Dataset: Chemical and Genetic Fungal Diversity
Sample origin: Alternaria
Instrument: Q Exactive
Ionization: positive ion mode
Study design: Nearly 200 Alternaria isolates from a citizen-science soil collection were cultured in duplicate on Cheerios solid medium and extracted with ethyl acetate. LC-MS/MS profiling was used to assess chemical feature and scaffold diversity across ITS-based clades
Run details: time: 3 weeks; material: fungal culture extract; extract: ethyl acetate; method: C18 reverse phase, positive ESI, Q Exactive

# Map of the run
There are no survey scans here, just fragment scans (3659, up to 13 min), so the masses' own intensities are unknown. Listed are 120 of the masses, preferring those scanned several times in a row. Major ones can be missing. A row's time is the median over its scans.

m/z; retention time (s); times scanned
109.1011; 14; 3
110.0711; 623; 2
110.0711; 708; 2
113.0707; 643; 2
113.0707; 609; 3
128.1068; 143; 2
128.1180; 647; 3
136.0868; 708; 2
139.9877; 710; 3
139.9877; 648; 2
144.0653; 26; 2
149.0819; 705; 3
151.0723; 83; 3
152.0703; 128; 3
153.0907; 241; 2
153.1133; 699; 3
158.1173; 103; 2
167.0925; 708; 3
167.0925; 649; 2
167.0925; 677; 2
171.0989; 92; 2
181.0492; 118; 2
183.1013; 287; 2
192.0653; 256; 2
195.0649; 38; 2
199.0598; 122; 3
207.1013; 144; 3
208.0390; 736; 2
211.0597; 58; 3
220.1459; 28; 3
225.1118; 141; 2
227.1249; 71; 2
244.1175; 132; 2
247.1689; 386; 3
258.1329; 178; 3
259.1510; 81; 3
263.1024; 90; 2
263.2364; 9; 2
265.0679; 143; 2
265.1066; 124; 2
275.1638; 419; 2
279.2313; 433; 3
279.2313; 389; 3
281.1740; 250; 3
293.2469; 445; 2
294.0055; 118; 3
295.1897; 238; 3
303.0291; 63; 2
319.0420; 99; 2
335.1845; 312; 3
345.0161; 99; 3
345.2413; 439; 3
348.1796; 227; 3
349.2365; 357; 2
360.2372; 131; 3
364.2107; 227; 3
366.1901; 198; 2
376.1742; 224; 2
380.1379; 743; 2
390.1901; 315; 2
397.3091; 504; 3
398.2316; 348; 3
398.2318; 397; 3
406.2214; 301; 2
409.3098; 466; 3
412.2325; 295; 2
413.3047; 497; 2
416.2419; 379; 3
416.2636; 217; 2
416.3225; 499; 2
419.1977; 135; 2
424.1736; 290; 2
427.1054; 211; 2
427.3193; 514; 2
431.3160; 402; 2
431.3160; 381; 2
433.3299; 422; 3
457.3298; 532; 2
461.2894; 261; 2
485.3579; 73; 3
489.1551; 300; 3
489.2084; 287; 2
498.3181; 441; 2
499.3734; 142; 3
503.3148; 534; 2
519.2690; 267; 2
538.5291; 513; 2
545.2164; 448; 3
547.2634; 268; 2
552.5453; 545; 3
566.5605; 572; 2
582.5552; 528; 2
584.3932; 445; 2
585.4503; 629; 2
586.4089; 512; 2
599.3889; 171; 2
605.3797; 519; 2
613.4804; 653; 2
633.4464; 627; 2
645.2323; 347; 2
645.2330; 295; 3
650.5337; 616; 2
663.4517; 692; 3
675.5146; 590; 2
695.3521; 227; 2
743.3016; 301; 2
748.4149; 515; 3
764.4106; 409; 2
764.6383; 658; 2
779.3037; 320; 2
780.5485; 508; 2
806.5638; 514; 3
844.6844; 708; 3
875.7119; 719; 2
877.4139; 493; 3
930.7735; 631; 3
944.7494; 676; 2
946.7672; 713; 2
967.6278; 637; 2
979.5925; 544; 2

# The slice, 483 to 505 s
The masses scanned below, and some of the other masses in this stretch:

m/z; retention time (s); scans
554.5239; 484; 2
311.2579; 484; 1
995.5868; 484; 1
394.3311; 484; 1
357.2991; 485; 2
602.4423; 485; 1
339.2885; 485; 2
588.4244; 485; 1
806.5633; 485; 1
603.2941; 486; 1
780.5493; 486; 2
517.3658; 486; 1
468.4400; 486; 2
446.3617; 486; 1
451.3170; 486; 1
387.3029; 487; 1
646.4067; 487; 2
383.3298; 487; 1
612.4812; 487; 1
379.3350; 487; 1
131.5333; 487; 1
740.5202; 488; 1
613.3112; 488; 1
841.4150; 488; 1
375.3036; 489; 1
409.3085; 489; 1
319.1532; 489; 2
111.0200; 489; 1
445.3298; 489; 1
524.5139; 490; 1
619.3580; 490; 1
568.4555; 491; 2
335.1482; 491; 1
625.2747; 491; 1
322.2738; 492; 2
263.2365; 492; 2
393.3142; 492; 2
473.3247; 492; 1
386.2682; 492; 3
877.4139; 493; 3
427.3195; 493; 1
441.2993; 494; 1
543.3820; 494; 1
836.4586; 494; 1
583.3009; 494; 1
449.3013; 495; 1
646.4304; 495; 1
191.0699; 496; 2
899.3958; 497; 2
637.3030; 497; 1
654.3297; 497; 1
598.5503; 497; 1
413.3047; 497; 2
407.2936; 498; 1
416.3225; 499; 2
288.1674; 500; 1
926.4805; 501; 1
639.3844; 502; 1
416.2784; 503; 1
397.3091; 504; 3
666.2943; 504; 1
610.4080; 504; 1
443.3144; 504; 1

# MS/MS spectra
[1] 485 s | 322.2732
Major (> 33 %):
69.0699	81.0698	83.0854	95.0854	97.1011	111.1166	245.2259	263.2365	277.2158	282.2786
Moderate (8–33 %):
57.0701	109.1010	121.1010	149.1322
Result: Composition C20H36NO2+; not identified further.
Peak formulas, by exact mass:
  277.2158 C18H29O2+ loss of C2H7N
  263.2365 C18H31O+ loss of C2H5NO
  245.2259 C18H29+ loss of C2H7NO2
  149.1322 C11H17+ loss of C9H19NO2
  121.1010 C9H13+
  111.1166 C8H15+
  109.1010 C8H13+
  97.1011 C7H13+
  95.0854 C7H11+
  83.0854 C6H11+
  81.0698 C6H9+
  69.0699 C5H9+
  57.0701 C4H9+

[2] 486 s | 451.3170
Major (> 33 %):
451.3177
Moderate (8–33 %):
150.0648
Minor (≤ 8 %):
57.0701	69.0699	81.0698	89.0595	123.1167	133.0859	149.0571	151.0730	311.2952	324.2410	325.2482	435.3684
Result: Likely formula C28H44O3 ([M+Na]+, ion C28H44NaO3+).
Peak formulas, by exact mass:
  451.3177 C28H44NaO3+ precursor
  324.2410 C21H33NaO+•
  151.0730 C7H12NaO2+
  149.0571 C7H10NaO2+
  123.1167 C9H15+
  81.0698 C6H9+
  69.0699 C5H9+
  57.0701 C4H9+

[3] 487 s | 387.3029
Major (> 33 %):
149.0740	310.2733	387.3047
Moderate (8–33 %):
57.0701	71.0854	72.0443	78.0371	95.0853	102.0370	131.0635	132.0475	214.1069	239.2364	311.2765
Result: Likely formula C21H42N2O2S ([M+H]+, ion C21H43N2O2S+).
Ranked candidates for C21H42N2O2S [M+H]+:
  CCCCCCCCCCCCCCCC(=O)NCCC(=O)NCCS (in silico), p=0.14
  not listed, p=0.86
Peak formulas, by exact mass:
  387.3047 C21H43N2O2S+ precursor
  310.2733 C19H36NO2+ loss of C2H7NS
  239.2364 C16H31O+ loss of C5H12N2OS
  149.0740 C5H13N2OS+
  132.0475 C5H10NOS+
  131.0635 C5H11N2S+
  102.0370 C4H8NS+
  95.0853 C7H11+
  78.0371 C2H8NS+
  72.0443 C3H6NO+
  71.0854 C5H11+
  57.0701 C4H9+

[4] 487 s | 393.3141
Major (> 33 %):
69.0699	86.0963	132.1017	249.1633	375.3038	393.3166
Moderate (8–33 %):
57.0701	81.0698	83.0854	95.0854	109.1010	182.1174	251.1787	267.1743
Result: Losses from the precursor: H2O to 375.3038. Low-mass fragments fit 132.1017 C6H14NO2+, 109.1010 C8H13+, 95.0854 C7H11+, 86.0963 C5H12N+, 83.0854 C6H11+, 81.0698 C6H9+, 69.0699 C5H9+, 57.0701 C4H9+. No formula scored well. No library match.

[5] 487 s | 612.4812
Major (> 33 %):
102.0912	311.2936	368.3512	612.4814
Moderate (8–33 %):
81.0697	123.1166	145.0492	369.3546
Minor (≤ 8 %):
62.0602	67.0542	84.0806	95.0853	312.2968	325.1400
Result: Tentative composition C35H66NO7+.
Ranked candidates for C35H65NO7 [M+H]+:
  CCCCCCCCCCCCCCCCCC(=O)OCCN1C(C)(C)CC(OC(=O)CCC(=O)OCCO)CC1(C)C (in silico), p=0.20
  not listed, p=0.80
Peak formulas, by exact mass:
  612.4814 C35H66NO7+ precursor
  368.3512 C23H46NO2+
  311.2936 C20H39O2+
  145.0492 C6H9O4+
  123.1166 C9H15+
  102.0912 C5H12NO+
  95.0853 C7H11+
  84.0806 C5H10N+
  81.0697 C6H9+
  67.0542 C5H7+
  62.0602 C2H8NO+

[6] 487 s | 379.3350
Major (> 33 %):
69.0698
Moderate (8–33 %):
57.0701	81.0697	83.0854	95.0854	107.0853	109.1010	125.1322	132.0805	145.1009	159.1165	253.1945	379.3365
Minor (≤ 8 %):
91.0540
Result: Composition C28H43+; not identified further. Class: Steroids and steroid derivatives.
Ranked candidates:
  Ergosterol, CC(C)C(C)C=CC(C)C1CCC2C3=CC=C4CC(O)CCC4(C)C3CCC21C as [M+H-H2O]+, p=0.26
  CC(C)C(C)C=CC(C)C1CCC2C3C(O)C=C4CC(O)CCC4(C)C3CCC12C as [M+H-2H2O]+, p=0.08
  CC1=C(C=CC2=CCCC3(C)C2CCC3C(C)C=CC(C)C(C)C)CC(O)CC1 as [M+H-H2O]+, p=0.04
  ergosta-7,22-diene-3beta,6beta-diol, CC(C)C(C)C=CC(C)C1CCC2C3=CC(O)C4CC(O)CCC4(C)C3CCC21C as [M+H-2H2O]+, p=0.03
  not listed, p=0.59
Peak formulas, by exact mass:
  379.3365 C28H43+ precursor
  253.1945 C19H25+ loss of C9H18
  159.1165 C12H15+
  145.1009 C11H13+
  125.1322 C9H17+
  109.1010 C8H13+
  107.0853 C8H11+
  95.0854 C7H11+
  91.0540 C7H7+
  83.0854 C6H11+
  81.0697 C6H9+
  69.0698 C5H9+
  57.0701 C4H9+

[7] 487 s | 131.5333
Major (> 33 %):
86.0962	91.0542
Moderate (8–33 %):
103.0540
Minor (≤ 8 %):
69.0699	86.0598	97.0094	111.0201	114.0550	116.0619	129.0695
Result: No formula scored well. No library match.

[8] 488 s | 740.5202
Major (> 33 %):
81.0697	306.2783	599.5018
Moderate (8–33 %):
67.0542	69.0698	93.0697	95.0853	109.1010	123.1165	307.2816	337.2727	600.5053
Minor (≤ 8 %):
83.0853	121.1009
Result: Fragments are those of a phosphatidylethanolamine. Mass fits PE 36:4, C41H74NO8P, as [M+H]+.
Peak formulas, by exact mass:
  599.5018 C39H67O4+ loss of C2H8NO4P
  337.2727 C21H37O3+
  306.2783 C20H36NO+
  123.1165 C9H15+
  121.1009 C9H13+
  109.1010 C8H13+
  95.0853 C7H11+
  93.0697 C7H9+
  83.0853 C6H11+
  81.0697 C6H9+
  69.0698 C5H9+
  67.0542 C5H7+

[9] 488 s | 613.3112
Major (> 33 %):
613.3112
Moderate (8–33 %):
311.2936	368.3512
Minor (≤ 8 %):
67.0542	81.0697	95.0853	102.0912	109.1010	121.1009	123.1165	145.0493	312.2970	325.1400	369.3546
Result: Low-mass fragments fit 145.0493 C6H9O4+, 123.1165 C9H15+, 121.1009 C9H13+, 109.1010 C8H13+, 102.0912 C5H12NO+, 95.0853 C7H11+, 81.0697 C6H9+, 67.0542 C5H7+. Ranked ion formulas (unconfirmed): C34H49N2O4S2+, score 0.13. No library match.

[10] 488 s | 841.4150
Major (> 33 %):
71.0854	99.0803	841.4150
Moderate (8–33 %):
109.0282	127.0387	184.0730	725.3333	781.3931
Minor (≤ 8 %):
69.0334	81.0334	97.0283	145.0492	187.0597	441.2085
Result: Losses from the precursor: C2H4O2 to 781.3931. Low-mass fragments fit 145.0492 C6H9O4+, 127.0387 C6H7O3+, 109.0282 C6H5O2+, 99.0803 C6H11O+, 97.0283 C5H5O2+, 81.0334 C5H5O+, 71.0854 C5H11+, 69.0334 C4H5O+. No formula scored well. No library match.

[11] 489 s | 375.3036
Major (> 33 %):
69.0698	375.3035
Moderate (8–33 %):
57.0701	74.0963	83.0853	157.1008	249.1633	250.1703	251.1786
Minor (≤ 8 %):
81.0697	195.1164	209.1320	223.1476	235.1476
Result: Composition C28H39+; not identified further.
Peak formulas, by exact mass:
  375.3035 C28H39+ precursor
  251.1786 C19H23+ loss of C9H16
  250.1703 C19H22+•
  249.1633 C19H21+ loss of C9H18
  235.1476 C18H19+ loss of C10H20
  223.1476 C17H19+ loss of C11H20
  209.1320 C16H17+ loss of C12H22
  195.1164 C15H15+ loss of C13H24
  157.1008 C12H13+
  83.0853 C6H11+
  81.0697 C6H9+
  69.0698 C5H9+
  57.0701 C4H9+

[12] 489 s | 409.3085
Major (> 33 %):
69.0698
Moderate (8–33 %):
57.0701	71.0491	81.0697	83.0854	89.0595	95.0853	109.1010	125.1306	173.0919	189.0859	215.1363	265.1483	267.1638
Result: Tentative composition C28H41O2+. May be an in-source fragment.
Peak formulas, by exact mass:
  109.1010 C8H13+
  95.0853 C7H11+
  83.0854 C6H11+
  81.0697 C6H9+
  71.0491 C4H7O+
  69.0698 C5H9+
  57.0701 C4H9+

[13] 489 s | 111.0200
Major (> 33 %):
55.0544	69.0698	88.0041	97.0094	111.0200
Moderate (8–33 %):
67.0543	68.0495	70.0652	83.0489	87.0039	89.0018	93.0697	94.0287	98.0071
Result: No formula scored well. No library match.

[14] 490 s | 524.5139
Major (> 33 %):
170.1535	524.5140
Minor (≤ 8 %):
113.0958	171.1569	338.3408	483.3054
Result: Likely formula C32H65N3O2 ([M+H]+, ion C32H66N3O2+). Class: Fatty Acyls.
Peak formulas, by exact mass:
  524.5140 C32H66N3O2+ precursor
  338.3408 C22H44NO+ loss of C10H22N2O
  170.1535 C10H20NO+
  113.0958 C7H13O+

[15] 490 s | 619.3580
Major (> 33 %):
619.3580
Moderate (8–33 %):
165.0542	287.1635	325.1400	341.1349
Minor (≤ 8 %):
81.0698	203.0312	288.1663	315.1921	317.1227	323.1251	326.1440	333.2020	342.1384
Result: Low-mass fragments fit 81.0698 C6H9+. No formula scored well. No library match.

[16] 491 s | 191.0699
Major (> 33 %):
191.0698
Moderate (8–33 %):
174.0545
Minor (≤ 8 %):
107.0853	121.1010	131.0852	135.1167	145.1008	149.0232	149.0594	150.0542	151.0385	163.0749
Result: Reads as calcium adduct ion (CaC5H15N2O3+). A better scan would help confirm this.

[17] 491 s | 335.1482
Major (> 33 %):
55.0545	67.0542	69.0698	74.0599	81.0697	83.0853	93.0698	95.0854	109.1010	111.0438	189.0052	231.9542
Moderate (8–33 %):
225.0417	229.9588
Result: Tentative composition C18H23O6+.
Peak formulas, by exact mass:
  111.0438 C6H7O2+
  109.1010 C8H13+
  95.0854 C7H11+
  93.0698 C7H9+
  83.0853 C6H11+
  81.0697 C6H9+
  69.0698 C5H9+
  67.0542 C5H7+
  55.0545 C4H7+

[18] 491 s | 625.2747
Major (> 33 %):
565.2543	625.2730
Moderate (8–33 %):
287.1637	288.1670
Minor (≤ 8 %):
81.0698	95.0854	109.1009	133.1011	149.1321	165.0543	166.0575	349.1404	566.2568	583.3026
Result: Losses from the precursor: C2H4O2 to 565.2543. Low-mass fragments fit 149.1321 C11H17+, 109.1009 C8H13+, 95.0854 C7H11+, 81.0698 C6H9+. No formula scored well. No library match.

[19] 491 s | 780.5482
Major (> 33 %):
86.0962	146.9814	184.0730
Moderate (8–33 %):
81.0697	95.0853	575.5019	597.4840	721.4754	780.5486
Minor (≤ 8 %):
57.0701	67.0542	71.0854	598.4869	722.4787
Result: Likely formula C42H80NO8P ([M+Na]+, ion C42H80NNaO8P+). Class: Glycerophospholipids.
Peak formulas, by exact mass:
  780.5486 C42H80NNaO8P+ precursor
  721.4754 C39H71NaO8P+ loss of C3H9N
  146.9814 C2H5NaO4P+
  95.0853 C7H11+
  86.0962 C5H12N+
  81.0697 C6H9+
  71.0854 C5H11+
  67.0542 C5H7+
  57.0701 C4H9+

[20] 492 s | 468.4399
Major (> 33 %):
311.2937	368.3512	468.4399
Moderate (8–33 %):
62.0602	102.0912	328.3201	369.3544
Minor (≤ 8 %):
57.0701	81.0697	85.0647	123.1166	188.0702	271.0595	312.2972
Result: [M+H]+ of C29H57NO3; probably CCCCCCCCCCCCCCCCCC(=O)OCCN1C(C)(C)CC(O)CC1(C)C or a near isomer. Class: Fatty Acyls.
Peak formulas, by exact mass:
  468.4399 C29H58NO3+ precursor
  368.3512 C23H46NO2+ loss of C6H12O
  328.3201 C20H42NO2+ loss of C9H16O
  311.2937 C20H39O2+ loss of C9H19NO
  123.1166 C9H15+
  102.0912 C5H12NO+
  85.0647 C5H9O+
  81.0697 C6H9+
  62.0602 C2H8NO+
  57.0701 C4H9+

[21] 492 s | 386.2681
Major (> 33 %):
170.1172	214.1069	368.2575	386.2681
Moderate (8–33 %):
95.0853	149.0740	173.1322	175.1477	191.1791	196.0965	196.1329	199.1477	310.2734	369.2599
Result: Likely formula C24H35NO3 ([M+H]+, ion C24H36NO3+).
Peak formulas, by exact mass:
  386.2681 C24H36NO3+ precursor
  368.2575 C24H34NO2+ loss of H2O
  199.1477 C15H19+ loss of C9H17NO3
  196.1329 C11H18NO2+ loss of C13H18O
  196.0965 C10H14NO3+ loss of C14H22
  191.1791 C14H23+ loss of C10H13NO3
  175.1477 C13H19+
  173.1322 C13H17+
  170.1172 C9H16NO2+
  95.0853 C7H11+

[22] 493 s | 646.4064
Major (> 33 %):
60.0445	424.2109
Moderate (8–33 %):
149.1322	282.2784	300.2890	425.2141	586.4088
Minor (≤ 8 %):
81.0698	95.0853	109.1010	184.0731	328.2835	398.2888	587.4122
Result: Low-mass fragments fit 149.1322 C11H17+, 109.1010 C8H13+, 95.0853 C7H11+, 81.0698 C6H9+, 60.0445 C2H6NO+. Ranked ion formulas (unconfirmed): C40H56NO6+, score 0.29. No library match.

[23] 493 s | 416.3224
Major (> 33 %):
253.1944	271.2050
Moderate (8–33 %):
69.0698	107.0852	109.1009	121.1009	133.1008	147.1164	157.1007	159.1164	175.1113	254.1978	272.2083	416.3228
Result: Tentatively diosgenin, CC1CCC2(OC1)OC1CC3C4CC=C5CC(O)CCC5(C)C4CCC3(C)C1C2C or a related isomer (C27H42O3, [M+H]+). The selected precursor is its M+1 isotope peak.

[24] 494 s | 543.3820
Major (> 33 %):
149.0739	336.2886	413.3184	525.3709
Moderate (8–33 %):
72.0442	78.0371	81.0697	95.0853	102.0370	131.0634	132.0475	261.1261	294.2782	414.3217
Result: Likely formula C29H54N2O5S ([M+H]+, ion C29H55N2O5S+).
Ranked candidates for C29H54N2O5S [M+H]+:
  CCCCCCCCC=CCCCCCCCC(=O)SCCNC(=O)CCNC(=O)C(O)C(C)(C)CO (in silico), p=0.11
  not listed, p=0.89
Peak formulas, by exact mass:
  525.3709 C29H53N2O4S+ loss of H2O
  413.3184 C23H45N2O2S+ loss of C6H10O3
  336.2886 C21H38NO2+
  294.2782 C19H36NO+
  149.0739 C5H13N2OS+
  132.0475 C5H10NOS+
  131.0634 C5H11N2S+
  102.0370 C4H8NS+
  95.0853 C7H11+
  81.0697 C6H9+
  78.0371 C2H8NS+
  72.0442 C3H6NO+

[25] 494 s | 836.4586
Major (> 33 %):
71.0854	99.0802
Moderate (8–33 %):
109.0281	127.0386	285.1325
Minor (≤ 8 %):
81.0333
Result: Low-mass fragments fit 127.0386 C6H7O3+, 109.0281 C6H5O2+, 99.0802 C6H11O+, 71.0854 C5H11+. No formula scored well. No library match.

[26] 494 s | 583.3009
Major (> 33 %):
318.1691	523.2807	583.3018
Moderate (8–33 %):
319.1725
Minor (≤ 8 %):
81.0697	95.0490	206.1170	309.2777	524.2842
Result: Losses from the precursor: C2H4O2 to 523.2807. Low-mass fragments fit 95.0490 C6H7O+. No formula scored well. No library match.

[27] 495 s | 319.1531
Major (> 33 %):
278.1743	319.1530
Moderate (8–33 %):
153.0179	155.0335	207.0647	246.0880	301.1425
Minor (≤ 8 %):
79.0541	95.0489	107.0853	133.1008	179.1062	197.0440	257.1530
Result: Likely formula C18H22O5 ([M+H]+, ion C18H23O5+).
Peak formulas, by exact mass:
  319.1530 C18H23O5+ precursor
  301.1425 C18H21O4+ loss of H2O
  257.1530 C17H21O2+ loss of CH2O3
  246.0880 C14H14O4+•
  207.0647 C11H11O4+ loss of C7H12O
  197.0440 C9H9O5+ loss of C9H14
  179.1062 C11H15O2+ loss of C7H8O3
  155.0335 C7H7O4+ loss of C11H16O
  153.0179 C7H5O4+ loss of C11H18O
  107.0853 C8H11+
  95.0489 C6H7O+
  79.0541 C6H7+

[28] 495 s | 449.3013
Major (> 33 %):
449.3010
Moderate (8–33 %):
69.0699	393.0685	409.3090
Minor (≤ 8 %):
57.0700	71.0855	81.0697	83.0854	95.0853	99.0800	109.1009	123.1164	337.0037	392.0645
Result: Tentative composition C28H42NaO3+.
Peak formulas, by exact mass:
  449.3010 C28H42NaO3+ precursor
  409.3090 C28H41O2+ loss of HNaO
  123.1164 C9H15+
  109.1009 C8H13+
  99.0800 C6H11O+
  95.0853 C7H11+
  83.0854 C6H11+
  81.0697 C6H9+
  71.0855 C5H11+
  69.0699 C5H9+
  57.0700 C4H9+

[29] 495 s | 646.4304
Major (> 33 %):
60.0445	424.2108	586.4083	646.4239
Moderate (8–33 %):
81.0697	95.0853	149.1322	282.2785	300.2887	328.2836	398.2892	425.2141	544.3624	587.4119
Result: Losses from the precursor: C2H4O2 to 586.4083. Low-mass fragments fit 149.1322 C11H17+, 95.0853 C7H11+, 81.0697 C6H9+, 60.0445 C2H6NO+. No formula scored well. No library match.

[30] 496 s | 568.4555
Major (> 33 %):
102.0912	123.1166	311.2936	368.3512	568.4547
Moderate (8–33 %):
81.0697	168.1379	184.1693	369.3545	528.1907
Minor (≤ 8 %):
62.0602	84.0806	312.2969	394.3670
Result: Likely formula C33H61NO6 ([M+H]+, ion C33H62NO6+). Class: Fatty Acyls.
Ranked candidates for C33H61NO6 [M+H]+:
  CCCCCCCCCCCCCCCCCC(=O)OCCN1C(C)(C)CC(OC(=O)CCC(=O)O)CC1(C)C (in silico), p=0.22
  not listed, p=0.78
Peak formulas, by exact mass:
  568.4547 C33H62NO6+ precursor
  394.3670 C25H48NO2+ loss of C8H14O4
  368.3512 C23H46NO2+
  311.2936 C20H39O2+
  184.1693 C11H22NO+
  168.1379 C10H18NO+
  123.1166 C9H15+
  102.0912 C5H12NO+
  84.0806 C5H10N+
  81.0697 C6H9+
  62.0602 C2H8NO+

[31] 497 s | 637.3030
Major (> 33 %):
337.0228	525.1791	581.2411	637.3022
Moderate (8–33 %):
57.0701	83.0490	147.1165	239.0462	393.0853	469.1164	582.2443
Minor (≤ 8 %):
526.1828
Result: Tentative composition C33H51O8P2+.
Ranked candidates for C33H50O8P2 [M+H]+:
  CC(C)(C)c1ccc(OP2(=O)OCC3(CO2)COP(=O)(Oc2ccc(C(C)(C)C)cc2C(C)(C)C)OC3)c(C(C)(C)C)c1, p=0.47
  not listed, p=0.53
Peak formulas, by exact mass:
  637.3022 C33H51O8P2+ precursor
  581.2411 C29H43O8P2+ loss of C4H8
  525.1791 C25H35O8P2+ loss of C8H16
  469.1164 C21H27O8P2+ loss of C12H24
  393.0853 C15H23O8P2+
  337.0228 C11H15O8P2+
  239.0462 C11H12O4P+
  147.1165 C11H15+
  83.0490 C5H7O+
  57.0701 C4H9+

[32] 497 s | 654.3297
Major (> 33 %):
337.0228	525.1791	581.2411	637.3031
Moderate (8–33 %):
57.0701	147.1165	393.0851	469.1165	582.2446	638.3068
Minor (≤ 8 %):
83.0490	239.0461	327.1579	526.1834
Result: [M+NH4]+ of C33H50O8P2; best candidate, uncertain: CC(C)(C)c1ccc(OP2(=O)OCC3(CO2)COP(=O)(Oc2ccc(C(C)(C)C)cc2C(C)(C)C)OC3)c(C(C)(C)C)c1. Class: Organic phosphoric acids and derivatives.
Ranked candidates for C33H50O8P2 [M+NH4]+:
  CC(C)(C)c1ccc(OP2(=O)OCC3(CO2)COP(=O)(Oc2ccc(C(C)(C)C)cc2C(C)(C)C)OC3)c(C(C)(C)C)c1, p=0.64
  not listed, p=0.36
Peak formulas, by exact mass:
  637.3031 C33H51O8P2+ loss of NH3
  581.2411 C29H43O8P2+ loss of C4H11N
  525.1791 C25H35O8P2+ loss of C8H19N
  469.1165 C21H27O8P2+ loss of C12H27N
  393.0851 C15H23O8P2+
  337.0228 C11H15O8P2+
  327.1579 C20H23O4+
  239.0461 C11H12O4P+
  147.1165 C11H15+
  83.0490 C5H7O+
  57.0701 C4H9+

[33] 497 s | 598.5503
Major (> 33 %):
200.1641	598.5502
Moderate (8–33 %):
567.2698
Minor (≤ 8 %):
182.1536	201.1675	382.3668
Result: Tentative composition C35H72N3O4+.
Peak formulas, by exact mass:
  598.5502 C35H72N3O4+ precursor
  382.3668 C24H48NO2+
  200.1641 C11H22NO2+
  182.1536 C11H20NO+

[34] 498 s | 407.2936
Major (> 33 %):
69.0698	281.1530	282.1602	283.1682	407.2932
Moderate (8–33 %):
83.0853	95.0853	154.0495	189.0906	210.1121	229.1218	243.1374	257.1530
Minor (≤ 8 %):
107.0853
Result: Composition C28H39O2+; not identified further.
Peak formulas, by exact mass:
  407.2932 C28H39O2+ precursor
  283.1682 C19H23O2+ loss of C9H16
  282.1602 C19H22O2+•
  281.1530 C19H21O2+ loss of C9H18
  257.1530 C17H21O2+ loss of C11H18
  243.1374 C16H19O2+ loss of C12H20
  229.1218 C15H17O2+ loss of C13H22
  189.0906 C12H13O2+
  107.0853 C8H11+
  95.0853 C7H11+
  83.0853 C6H11+
  69.0698 C5H9+

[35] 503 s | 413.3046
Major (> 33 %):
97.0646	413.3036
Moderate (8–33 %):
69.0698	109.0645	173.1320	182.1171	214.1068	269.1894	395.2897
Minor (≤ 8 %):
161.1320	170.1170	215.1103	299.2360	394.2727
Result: Tentative composition C27H41O3+.
Ranked candidates for C27H40O3 [M+H]+:
  spirost-4-en-3-one, CC1CCC2(OC1)OC1CC3C4CCC5=CC(=O)CCC5(C)C4CCC3(C)C1C2C, p=0.44
  not listed, p=0.56
Peak formulas, by exact mass:
  413.3036 C27H41O3+ precursor
  299.2360 C21H31O+ loss of C6H10O2
  269.1894 C19H25O+ loss of C8H16O2
  173.1320 C13H17+
  161.1320 C12H17+
  109.0645 C7H9O+
  97.0646 C6H9O+
  69.0698 C5H9+

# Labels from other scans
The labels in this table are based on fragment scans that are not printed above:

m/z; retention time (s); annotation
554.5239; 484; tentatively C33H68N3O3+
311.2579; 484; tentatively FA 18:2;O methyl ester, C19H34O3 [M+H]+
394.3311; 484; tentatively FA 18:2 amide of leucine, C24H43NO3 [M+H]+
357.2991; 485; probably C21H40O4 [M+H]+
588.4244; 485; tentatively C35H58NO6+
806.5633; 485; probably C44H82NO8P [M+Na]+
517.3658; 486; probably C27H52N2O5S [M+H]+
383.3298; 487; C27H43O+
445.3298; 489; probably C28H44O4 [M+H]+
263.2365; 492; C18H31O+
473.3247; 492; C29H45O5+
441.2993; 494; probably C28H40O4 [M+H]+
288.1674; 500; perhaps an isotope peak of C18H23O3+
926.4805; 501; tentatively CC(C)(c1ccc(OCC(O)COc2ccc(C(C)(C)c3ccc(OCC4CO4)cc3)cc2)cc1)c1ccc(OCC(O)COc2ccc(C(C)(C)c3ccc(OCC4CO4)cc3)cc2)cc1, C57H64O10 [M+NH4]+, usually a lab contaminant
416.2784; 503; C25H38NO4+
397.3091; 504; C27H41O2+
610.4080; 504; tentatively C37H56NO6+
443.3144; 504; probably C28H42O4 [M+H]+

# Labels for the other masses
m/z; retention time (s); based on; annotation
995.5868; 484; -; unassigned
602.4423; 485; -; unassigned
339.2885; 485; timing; probably [M+H-H2O]+ of the molecule that gives 357.2991 (C21H40O4)
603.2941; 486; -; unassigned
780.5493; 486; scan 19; probably C42H80NO8P [M+Na]+
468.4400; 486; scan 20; likely CCCCCCCCCCCCCCCCCC(=O)OCCN1C(C)(C)CC(O)CC1(C)C or an isomer, C29H57NO3 [M+H]+, usually a lab contaminant
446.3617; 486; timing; probably [M+NH4]+ of the molecule that gives 451.3170 (C28H44O3)
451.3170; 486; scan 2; probably C28H44O3 [M+Na]+
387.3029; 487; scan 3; probably C21H42N2O2S [M+H]+
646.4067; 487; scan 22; unassigned
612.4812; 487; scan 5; tentatively C35H66NO7+
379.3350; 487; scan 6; C28H43+
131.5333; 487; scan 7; unassigned
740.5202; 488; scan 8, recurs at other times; PE 36:4, C41H74NO8P [M+H]+ (perhaps background, or a peak's tail)
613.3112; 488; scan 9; unassigned
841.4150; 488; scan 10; unassigned
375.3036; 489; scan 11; C28H39+
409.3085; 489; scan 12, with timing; probably [M+H-2H2O]+ of the molecule that gives 445.3298 (C28H44O4)
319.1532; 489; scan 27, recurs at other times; probably C18H22O5 [M+H]+ (perhaps background, or a peak's tail)
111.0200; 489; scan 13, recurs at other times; unassigned (perhaps background, or a peak's tail)
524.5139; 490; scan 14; probably C32H65N3O2 [M+H]+
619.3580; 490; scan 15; unassigned
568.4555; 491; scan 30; probably C33H61NO6 [M+H]+
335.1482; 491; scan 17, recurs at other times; tentatively C18H23O6+ (perhaps background, or a peak's tail)
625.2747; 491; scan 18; unassigned
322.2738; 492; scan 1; C20H36NO2+
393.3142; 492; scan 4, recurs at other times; unassigned (perhaps background, or a peak's tail)
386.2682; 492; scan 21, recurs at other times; probably C24H35NO3 [M+H]+ (perhaps background, or a peak's tail)
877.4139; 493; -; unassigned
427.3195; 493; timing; probably [M+H-H2O]+ of the molecule that gives 445.3298 (C28H44O4)
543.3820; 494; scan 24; probably C29H54N2O5S [M+H]+
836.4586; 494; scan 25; unassigned
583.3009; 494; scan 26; unassigned
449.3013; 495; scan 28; tentatively C28H42NaO3+
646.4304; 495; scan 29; unassigned
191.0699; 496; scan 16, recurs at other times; probably a calcium adduct ion (perhaps background, or a peak's tail)
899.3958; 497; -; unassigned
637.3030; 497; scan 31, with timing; probably [M+H]+ of the molecule that gives 654.3297 (C33H50O8P2), usually a lab contaminant
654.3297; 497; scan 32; tentatively CC(C)(C)c1ccc(OP2(=O)OCC3(CO2)COP(=O)(Oc2ccc(C(C)(C)C)cc2C(C)(C)C)OC3)c(C(C)(C)C)c1, C33H50O8P2 [M+NH4]+, usually a lab contaminant
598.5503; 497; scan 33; tentatively C35H72N3O4+
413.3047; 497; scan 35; tentatively C27H41O3+
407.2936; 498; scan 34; C28H39O2+
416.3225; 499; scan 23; perhaps an isotope peak of C27H43O3+
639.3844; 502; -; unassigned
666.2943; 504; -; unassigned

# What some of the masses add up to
- At 485 s, 2 masses probably come from one molecule, C21H40O4: 357.2991 [M+H]+ and 339.2885 [M+H-H2O]+.
- At 486 s, 2 masses probably come from one molecule, C28H44O3: 451.3170 [M+Na]+ and 446.3617 [M+NH4]+.
- At 489 s, 3 masses probably come from one molecule, C28H44O4: 445.3298 [M+H]+, 427.3195 [M+H-H2O]+ and 409.3085 [M+H-2H2O]+.
- At 497 s, 2 masses probably come from one molecule, tentatively CC(C)(C)c1ccc(OP2(=O)OCC3(CO2)COP(=O)(Oc2ccc(C(C)(C)C)cc2C(C)(C)C)OC3)c(C(C)(C)C)c1 (C33H50O8P2), usually a lab contaminant: 654.3297 [M+NH4]+ and 637.3030 [M+H]+.